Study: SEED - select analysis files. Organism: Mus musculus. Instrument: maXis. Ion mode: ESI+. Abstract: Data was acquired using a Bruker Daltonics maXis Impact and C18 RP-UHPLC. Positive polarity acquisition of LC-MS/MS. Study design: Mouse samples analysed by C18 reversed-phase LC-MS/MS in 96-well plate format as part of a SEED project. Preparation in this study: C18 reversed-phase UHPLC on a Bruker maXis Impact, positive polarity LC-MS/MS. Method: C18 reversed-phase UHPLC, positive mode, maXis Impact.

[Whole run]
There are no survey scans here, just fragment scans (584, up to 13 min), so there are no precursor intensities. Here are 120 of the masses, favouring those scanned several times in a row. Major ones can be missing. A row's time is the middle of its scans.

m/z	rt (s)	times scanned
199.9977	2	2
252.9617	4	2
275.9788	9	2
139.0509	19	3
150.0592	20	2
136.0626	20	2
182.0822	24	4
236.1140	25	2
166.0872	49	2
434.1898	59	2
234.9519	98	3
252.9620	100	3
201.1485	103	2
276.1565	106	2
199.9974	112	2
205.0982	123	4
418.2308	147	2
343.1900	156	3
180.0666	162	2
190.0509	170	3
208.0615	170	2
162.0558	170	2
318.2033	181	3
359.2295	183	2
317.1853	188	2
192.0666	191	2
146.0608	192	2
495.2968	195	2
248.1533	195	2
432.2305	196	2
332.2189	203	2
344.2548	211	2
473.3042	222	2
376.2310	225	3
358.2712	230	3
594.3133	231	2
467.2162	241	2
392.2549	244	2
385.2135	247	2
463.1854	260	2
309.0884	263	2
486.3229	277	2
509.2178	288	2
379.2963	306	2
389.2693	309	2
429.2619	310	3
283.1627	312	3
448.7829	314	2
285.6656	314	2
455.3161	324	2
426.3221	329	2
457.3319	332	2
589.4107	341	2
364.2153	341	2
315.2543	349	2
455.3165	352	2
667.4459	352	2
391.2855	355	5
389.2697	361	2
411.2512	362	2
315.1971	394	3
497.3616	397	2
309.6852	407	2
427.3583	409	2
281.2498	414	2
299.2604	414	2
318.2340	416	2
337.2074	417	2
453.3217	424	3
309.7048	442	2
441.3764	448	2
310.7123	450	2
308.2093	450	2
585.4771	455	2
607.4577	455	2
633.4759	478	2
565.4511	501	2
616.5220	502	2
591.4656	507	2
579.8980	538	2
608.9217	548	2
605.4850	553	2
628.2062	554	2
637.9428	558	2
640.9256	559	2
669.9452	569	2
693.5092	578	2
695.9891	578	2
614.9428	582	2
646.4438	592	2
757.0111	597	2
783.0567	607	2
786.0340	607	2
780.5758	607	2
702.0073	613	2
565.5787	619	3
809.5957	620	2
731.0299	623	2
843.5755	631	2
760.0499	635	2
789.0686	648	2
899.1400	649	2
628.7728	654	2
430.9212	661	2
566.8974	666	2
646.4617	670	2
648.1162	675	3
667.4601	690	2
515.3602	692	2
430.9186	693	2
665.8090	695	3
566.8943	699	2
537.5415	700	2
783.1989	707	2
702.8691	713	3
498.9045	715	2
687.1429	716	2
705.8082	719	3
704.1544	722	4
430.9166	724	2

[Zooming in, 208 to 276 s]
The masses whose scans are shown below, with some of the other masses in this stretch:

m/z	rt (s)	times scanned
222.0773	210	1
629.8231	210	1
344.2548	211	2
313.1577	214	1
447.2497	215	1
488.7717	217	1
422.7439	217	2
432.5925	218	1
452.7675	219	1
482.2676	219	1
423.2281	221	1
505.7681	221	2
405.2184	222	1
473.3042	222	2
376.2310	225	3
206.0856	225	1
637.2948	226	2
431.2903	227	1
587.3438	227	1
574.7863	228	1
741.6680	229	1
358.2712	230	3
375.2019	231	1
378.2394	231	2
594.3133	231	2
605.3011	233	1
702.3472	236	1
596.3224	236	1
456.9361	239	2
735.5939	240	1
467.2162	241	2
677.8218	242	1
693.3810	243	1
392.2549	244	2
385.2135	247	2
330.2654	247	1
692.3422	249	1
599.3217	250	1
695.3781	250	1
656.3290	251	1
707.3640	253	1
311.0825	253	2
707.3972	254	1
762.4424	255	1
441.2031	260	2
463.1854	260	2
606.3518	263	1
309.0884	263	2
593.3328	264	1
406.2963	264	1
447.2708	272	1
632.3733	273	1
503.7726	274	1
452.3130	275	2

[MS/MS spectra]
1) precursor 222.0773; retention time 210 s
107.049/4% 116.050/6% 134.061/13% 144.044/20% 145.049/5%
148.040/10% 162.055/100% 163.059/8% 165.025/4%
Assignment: C11H12NO4+; most likely C11H11NO4 as [M+H]+. No structure assigned. A better scan would help confirm this. Estimated probability 0.92.
Structure candidates for C11H11NO4 [M+H]+, most likely first:
  10% Methyl 5-hydroxyoxindole-3-acetate, COC(=O)CC1C(=O)Nc2ccc(O)cc21
  4% 3,5-dihydroxy-3-(2-oxopropyl)-1H-indol-2-one, CC(=O)CC1(O)C(=O)Nc2ccc(O)cc21
  86% none of these
Fragment ions:
  107.049 C7H7O+
  116.050 C8H6N+
  134.061 C8H8NO+
  144.044 C9H6NO+
  148.040 C8H6NO2+
  162.055 C9H8NO2+

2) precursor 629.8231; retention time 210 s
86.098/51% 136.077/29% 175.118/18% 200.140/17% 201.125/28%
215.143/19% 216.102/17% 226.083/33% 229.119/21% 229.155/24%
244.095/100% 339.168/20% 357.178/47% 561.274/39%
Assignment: Fragments with one fitting formula: 136.077 C8H10NO+, 86.098 C5H12N+. Formula: undetermined. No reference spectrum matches.

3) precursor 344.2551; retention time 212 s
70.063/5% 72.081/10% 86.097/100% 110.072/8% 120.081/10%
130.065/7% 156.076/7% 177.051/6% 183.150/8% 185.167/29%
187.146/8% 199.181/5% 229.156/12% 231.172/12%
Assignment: C17H34N3O4+; most likely C17H33N3O4 as [M+H]+. No structure assigned. Estimated probability 0.90. Likely class: Polypeptides.
Structure candidates for C17H33N3O4 [M+H]+, most likely first:
  6% Val-Ile-Ile, CCC(C)C(NC(=O)C(NC(=O)C(N)C(C)C)C(C)CC)C(=O)O
  4% Val-Ile-Leu, CCC(C)C(NC(=O)C(N)C(C)C)C(=O)NC(CC(C)C)C(=O)O
  3% Val-Leu-Ile, CCC(C)C(NC(=O)C(CC(C)C)NC(=O)C(N)C(C)C)C(=O)O
  87% none of these
Fragment ions:
  72.081 C4H10N+
  86.097 C5H12N+
  110.072 C5H8N3+
  120.081 C8H10N+
  130.065 C9H8N+
  156.076 C6H10N3O2+
  183.150 C10H19N2O+
  185.167 C10H21N2O+
  187.146 C9H19N2O2+
  199.181 C11H23N2O+
  229.156 C11H21N2O3+
  231.172 C11H23N2O3+

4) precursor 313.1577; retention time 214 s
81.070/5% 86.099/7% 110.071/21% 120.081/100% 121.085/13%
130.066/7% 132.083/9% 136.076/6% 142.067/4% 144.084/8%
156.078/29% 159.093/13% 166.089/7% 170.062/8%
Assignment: C18H21N2O3+; most likely C18H20N2O3 as [M+H]+. No structure assigned. Estimated probability 0.71.
Structure candidates for C18H20N2O3 [M+H]+, most likely first:
  34% Phe-Phe, NC(Cc1ccccc1)C(=O)NC(Cc1ccccc1)C(=O)O
  66% none of these
Fragment ions:
  81.070 C6H9+
  120.081 C8H10N+
  130.066 C9H8N+
  136.076 C8H10NO+
  142.067 C10H8N+
  159.093 C10H11N2+
  170.062 C11H8NO+

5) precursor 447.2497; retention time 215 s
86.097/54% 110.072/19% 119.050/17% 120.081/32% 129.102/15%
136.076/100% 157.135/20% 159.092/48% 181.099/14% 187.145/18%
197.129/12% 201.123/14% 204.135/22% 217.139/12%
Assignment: Fragments with one fitting formula: 86.097 C5H12N+. Formula: undetermined. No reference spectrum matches.

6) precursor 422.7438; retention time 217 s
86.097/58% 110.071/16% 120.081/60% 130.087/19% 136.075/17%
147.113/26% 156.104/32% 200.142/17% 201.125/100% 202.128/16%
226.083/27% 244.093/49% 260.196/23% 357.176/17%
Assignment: Fragments with one fitting formula: 120.081 C8H10N+, 86.097 C5H12N+. Formula: undetermined. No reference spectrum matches.

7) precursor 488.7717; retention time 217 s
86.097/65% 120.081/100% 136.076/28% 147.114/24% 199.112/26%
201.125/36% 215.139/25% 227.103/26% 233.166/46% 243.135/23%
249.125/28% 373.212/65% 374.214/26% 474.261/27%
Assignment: Fragments with one fitting formula: 86.097 C5H12N+. Formula: undetermined. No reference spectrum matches.

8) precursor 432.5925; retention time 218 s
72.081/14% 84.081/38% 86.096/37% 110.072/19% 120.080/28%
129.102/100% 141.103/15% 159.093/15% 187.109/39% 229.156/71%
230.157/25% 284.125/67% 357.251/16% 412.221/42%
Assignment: Fragments with one fitting formula: 86.096 C5H12N+, 84.081 C5H10N+, 72.081 C4H10N+. Formula: undetermined. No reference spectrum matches.

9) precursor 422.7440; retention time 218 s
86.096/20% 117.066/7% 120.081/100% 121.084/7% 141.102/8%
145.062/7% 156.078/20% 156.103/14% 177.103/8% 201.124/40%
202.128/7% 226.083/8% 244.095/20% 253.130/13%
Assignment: Fragments with one fitting formula: 120.081 C8H10N+, 86.096 C5H12N+. Formula: undetermined. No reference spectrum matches.

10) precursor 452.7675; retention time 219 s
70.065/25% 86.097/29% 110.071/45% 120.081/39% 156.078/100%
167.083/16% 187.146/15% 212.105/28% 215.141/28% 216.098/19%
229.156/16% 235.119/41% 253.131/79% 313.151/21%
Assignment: Fragments with one fitting formula: 86.097 C5H12N+, 70.065 C4H8N+. Formula: undetermined. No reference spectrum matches.

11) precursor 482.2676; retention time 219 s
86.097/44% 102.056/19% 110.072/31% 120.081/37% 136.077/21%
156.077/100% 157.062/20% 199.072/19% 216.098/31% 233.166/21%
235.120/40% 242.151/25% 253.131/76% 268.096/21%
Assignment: Fragments with one fitting formula: 136.077 C8H10NO+, 120.081 C8H10N+, 102.056 C4H8NO2+, 86.097 C5H12N+. Tentative formulas, best first: C27H36N3O5+ 0.09. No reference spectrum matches.

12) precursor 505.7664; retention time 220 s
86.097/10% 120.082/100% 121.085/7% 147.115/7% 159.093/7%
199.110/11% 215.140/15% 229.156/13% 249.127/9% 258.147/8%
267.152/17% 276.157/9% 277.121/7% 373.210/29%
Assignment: Fragments with one fitting formula: 120.082 C8H10N+, 86.097 C5H12N+. Formula: undetermined. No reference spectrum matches.

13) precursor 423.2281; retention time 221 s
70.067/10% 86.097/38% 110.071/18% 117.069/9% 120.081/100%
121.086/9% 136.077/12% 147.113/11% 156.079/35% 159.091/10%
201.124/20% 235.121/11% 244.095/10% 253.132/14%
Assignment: Best ion formula, uncertain: C20H31N4O6+. This ion alone may not settle the call. Estimated probability 0.70.
Fragment ions:
  70.067 C4H8N+
  86.097 C5H12N+
  110.071 C5H8N3+
  117.069 C9H9+
  120.081 C8H10N+
  136.077 C8H10NO+
  147.113 C6H15N2O2+
  201.124 C9H17N2O3+
  244.095 C9H14N3O5+
  253.132 C11H17N4O3+

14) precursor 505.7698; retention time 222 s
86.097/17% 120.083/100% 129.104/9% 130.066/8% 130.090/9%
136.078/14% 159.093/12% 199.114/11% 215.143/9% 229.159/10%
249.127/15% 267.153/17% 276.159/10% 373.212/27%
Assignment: Fragments with one fitting formula: 130.066 C9H8N+, 129.104 C6H13N2O+, 86.097 C5H12N+. Formula: undetermined. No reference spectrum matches.

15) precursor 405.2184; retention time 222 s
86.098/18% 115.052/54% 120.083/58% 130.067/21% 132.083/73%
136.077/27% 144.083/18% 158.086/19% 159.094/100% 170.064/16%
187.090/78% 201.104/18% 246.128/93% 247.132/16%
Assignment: Ion formula C20H29N4O5+; adduct and structure open.

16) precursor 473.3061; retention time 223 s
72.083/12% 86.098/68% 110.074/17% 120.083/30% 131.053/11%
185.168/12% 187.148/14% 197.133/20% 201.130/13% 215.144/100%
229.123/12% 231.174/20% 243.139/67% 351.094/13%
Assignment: Fragments with one fitting formula: 86.098 C5H12N+, 72.083 C4H10N+. Formula: undetermined. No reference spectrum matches.

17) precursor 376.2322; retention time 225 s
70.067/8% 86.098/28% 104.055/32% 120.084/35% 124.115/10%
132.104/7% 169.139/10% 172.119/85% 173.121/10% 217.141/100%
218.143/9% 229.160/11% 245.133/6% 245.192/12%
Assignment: Fragments with one fitting formula: 172.119 C6H14N5O+, 86.098 C5H12N+, 70.067 C4H8N+. Formula: undetermined. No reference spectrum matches.

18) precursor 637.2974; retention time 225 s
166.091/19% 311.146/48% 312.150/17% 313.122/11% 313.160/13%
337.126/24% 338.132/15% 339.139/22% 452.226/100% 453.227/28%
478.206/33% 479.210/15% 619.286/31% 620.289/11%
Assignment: Neutral losses: H2O to 619.286. Tentative formulas, best first: C35H42FN2O8+ 0.50. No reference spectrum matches.

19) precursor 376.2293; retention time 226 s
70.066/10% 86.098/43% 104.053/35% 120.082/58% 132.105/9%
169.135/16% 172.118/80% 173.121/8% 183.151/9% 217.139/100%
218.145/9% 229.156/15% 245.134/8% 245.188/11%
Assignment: Fragments with one fitting formula: 169.135 C9H17N2O+, 120.082 C8H10N+, 86.098 C5H12N+, 70.066 C4H8N+. Formula: undetermined. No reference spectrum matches. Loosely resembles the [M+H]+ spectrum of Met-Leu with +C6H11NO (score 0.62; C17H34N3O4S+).

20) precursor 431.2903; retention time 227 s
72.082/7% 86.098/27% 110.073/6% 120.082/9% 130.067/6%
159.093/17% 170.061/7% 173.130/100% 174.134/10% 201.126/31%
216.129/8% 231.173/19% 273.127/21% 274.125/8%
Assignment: C20H39N4O6+; most likely C20H38N4O6 as [M+H]+. No structure assigned. A better scan would help confirm this. Estimated probability 0.85.
Fragment ions:
  72.082 C4H10N+
  86.098 C5H12N+
  110.073 C5H8N3+
  120.082 C8H10N+
  159.093 C10H11N2+
  170.061 C11H8NO+
  173.130 C8H17N2O2+
  201.126 C9H17N2O3+
  231.173 C11H23N2O3+

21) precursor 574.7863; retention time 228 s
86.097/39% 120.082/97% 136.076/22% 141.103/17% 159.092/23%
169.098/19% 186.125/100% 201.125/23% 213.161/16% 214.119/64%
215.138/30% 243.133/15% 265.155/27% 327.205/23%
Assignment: Fragments with one fitting formula: 120.082 C8H10N+, 86.097 C5H12N+. Formula: undetermined. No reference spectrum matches.

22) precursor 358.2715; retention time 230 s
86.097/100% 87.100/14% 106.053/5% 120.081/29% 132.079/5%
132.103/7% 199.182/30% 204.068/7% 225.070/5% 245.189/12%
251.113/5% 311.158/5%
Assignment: C18H36N3O4+; most likely C18H35N3O4 as [M+H]+. No structure assigned. Estimated probability 0.94.
Structure candidates for C18H35N3O4 [M+H]+, most likely first:
  15% Leu-leu-leu, CC(C)CC(N)C(=O)NC(CC(C)C)C(=O)NC(CC(C)C)C(=O)O
  4% Ile-Ile-Ile, CCC(C)C(N)C(=O)NC(C(=O)NC(C(=O)O)C(C)CC)C(C)CC
  81% none of these
Fragment ions:
  86.097 C5H12N+
  120.081 C8H10N+
  132.103 C6H14NO2+
  199.182 C11H23N2O+
  245.189 C12H25N2O3+

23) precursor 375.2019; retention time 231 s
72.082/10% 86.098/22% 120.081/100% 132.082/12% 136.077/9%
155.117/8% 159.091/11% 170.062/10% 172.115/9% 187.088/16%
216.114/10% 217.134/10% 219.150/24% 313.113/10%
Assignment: Fragments with one fitting formula: 132.082 C9H10N+, 120.081 C8H10N+, 86.098 C5H12N+, 72.082 C4H10N+. Formula: undetermined. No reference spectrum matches.

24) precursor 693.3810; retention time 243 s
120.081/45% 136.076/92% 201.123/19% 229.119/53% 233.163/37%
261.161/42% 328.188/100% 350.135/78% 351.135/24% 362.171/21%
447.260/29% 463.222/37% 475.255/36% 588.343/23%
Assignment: C33H53N6O10+; most likely C33H52N6O10 as [M+H]+. No structure assigned. Estimated probability 0.87.
Fragment ions:
  120.081 C8H10N+
  136.076 C8H10NO+
  261.161 C15H21N2O2+
  328.188 C15H26N3O5+
  463.222 C22H31N4O7+
  588.343 C30H46N5O7+

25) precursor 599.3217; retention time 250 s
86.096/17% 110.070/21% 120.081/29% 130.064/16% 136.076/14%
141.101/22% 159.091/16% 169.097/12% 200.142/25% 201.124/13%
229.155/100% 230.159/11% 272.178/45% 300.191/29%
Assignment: Fragments with one fitting formula: 86.096 C5H12N+. Formula: undetermined. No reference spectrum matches.

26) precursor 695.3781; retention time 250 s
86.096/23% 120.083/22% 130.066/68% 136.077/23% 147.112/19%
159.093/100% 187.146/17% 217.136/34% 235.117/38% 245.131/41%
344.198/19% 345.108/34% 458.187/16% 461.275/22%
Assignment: C36H51N6O8+; most likely C36H50N6O8 as [M+H]+. No structure assigned. A better scan would help confirm this. Estimated probability 0.91.
Structure candidates for C36H50N6O8 [M+H]+, most likely first:
  20% CC(NC(=O)C(N)Cc1ccc(O)cc1)C(=O)N1CCCC1C(=O)NC(Cc1ccccc1)C(=O)NC(C(=O)NC(C(=O)O)C(C)C)C(C)C (in silico)
  80% none of these
Fragment ions:
  86.096 C5H12N+
  130.066 C9H8N+
  136.077 C8H10NO+
  159.093 C10H11N2+
  187.146 C9H19N2O2+
  217.136 C13H17N2O+
  245.131 C14H17N2O2+
  344.198 C19H26N3O3+

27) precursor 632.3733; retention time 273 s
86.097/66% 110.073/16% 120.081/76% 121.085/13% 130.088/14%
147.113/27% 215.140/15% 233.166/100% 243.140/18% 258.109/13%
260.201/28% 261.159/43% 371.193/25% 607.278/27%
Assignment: Fragments with one fitting formula: 147.113 C6H15N2O2+, 130.088 C6H12NO2+, 120.081 C8H10N+, 86.097 C5H12N+. Formula: undetermined. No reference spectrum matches.

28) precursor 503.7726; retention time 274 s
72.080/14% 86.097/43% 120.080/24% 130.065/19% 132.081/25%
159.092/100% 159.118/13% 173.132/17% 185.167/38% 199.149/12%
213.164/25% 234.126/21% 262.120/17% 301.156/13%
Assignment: Fragments with one fitting formula: 159.118 C12H15+, 132.081 C9H10N+, 86.097 C5H12N+, 72.080 C4H10N+. Formula: undetermined. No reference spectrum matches.

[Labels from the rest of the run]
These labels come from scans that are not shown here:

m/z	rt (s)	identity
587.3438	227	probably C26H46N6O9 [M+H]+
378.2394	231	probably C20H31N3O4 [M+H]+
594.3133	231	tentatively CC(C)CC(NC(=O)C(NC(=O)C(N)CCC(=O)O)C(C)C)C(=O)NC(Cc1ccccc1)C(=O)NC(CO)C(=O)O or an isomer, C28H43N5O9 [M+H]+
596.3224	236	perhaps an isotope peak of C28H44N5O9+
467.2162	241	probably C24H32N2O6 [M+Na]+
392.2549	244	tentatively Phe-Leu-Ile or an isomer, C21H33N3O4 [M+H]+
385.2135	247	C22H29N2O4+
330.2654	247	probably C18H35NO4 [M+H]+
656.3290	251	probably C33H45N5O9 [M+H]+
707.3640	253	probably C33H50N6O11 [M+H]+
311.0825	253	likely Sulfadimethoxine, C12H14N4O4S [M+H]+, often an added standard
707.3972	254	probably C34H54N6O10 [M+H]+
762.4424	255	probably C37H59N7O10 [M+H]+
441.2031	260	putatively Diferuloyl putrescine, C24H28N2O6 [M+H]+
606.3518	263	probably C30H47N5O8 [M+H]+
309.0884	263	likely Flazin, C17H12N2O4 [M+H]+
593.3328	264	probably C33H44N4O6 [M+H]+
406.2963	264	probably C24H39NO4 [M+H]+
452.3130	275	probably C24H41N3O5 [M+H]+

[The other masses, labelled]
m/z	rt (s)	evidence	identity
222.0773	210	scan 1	probably C11H11NO4 [M+H]+
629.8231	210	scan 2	not assigned
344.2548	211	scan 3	probably C17H33N3O4 [M+H]+
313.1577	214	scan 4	probably C18H20N2O3 [M+H]+
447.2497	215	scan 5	not assigned
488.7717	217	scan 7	not assigned
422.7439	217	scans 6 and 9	not assigned
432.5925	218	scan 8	not assigned
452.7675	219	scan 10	not assigned
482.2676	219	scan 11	not assigned
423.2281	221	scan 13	tentatively C20H31N4O6+
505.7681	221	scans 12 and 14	not assigned
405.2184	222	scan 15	probably C20H29N4O5+
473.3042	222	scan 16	not assigned
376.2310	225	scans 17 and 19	not assigned
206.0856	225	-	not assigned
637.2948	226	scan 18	not assigned
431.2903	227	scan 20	probably C20H38N4O6 [M+H]+
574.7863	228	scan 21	not assigned
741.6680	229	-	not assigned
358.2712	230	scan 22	probably C18H35N3O4 [M+H]+
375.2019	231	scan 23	not assigned
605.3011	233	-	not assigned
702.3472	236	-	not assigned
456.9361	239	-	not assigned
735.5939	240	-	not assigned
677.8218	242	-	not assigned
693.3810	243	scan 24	probably C33H52N6O10 [M+H]+
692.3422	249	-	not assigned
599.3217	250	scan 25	not assigned
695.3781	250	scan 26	probably C36H50N6O8 [M+H]+
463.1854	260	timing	probably [M+Na]+ of the molecule that gives 441.2031 (putatively Diferuloyl putrescine)
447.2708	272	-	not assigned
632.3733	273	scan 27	not assigned
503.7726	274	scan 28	not assigned

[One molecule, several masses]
- At 260 s, 2 masses probably come from one molecule, putatively Diferuloyl putrescine (C24H28N2O6): 441.2031 [M+H]+ and 463.1854 [M+Na]+.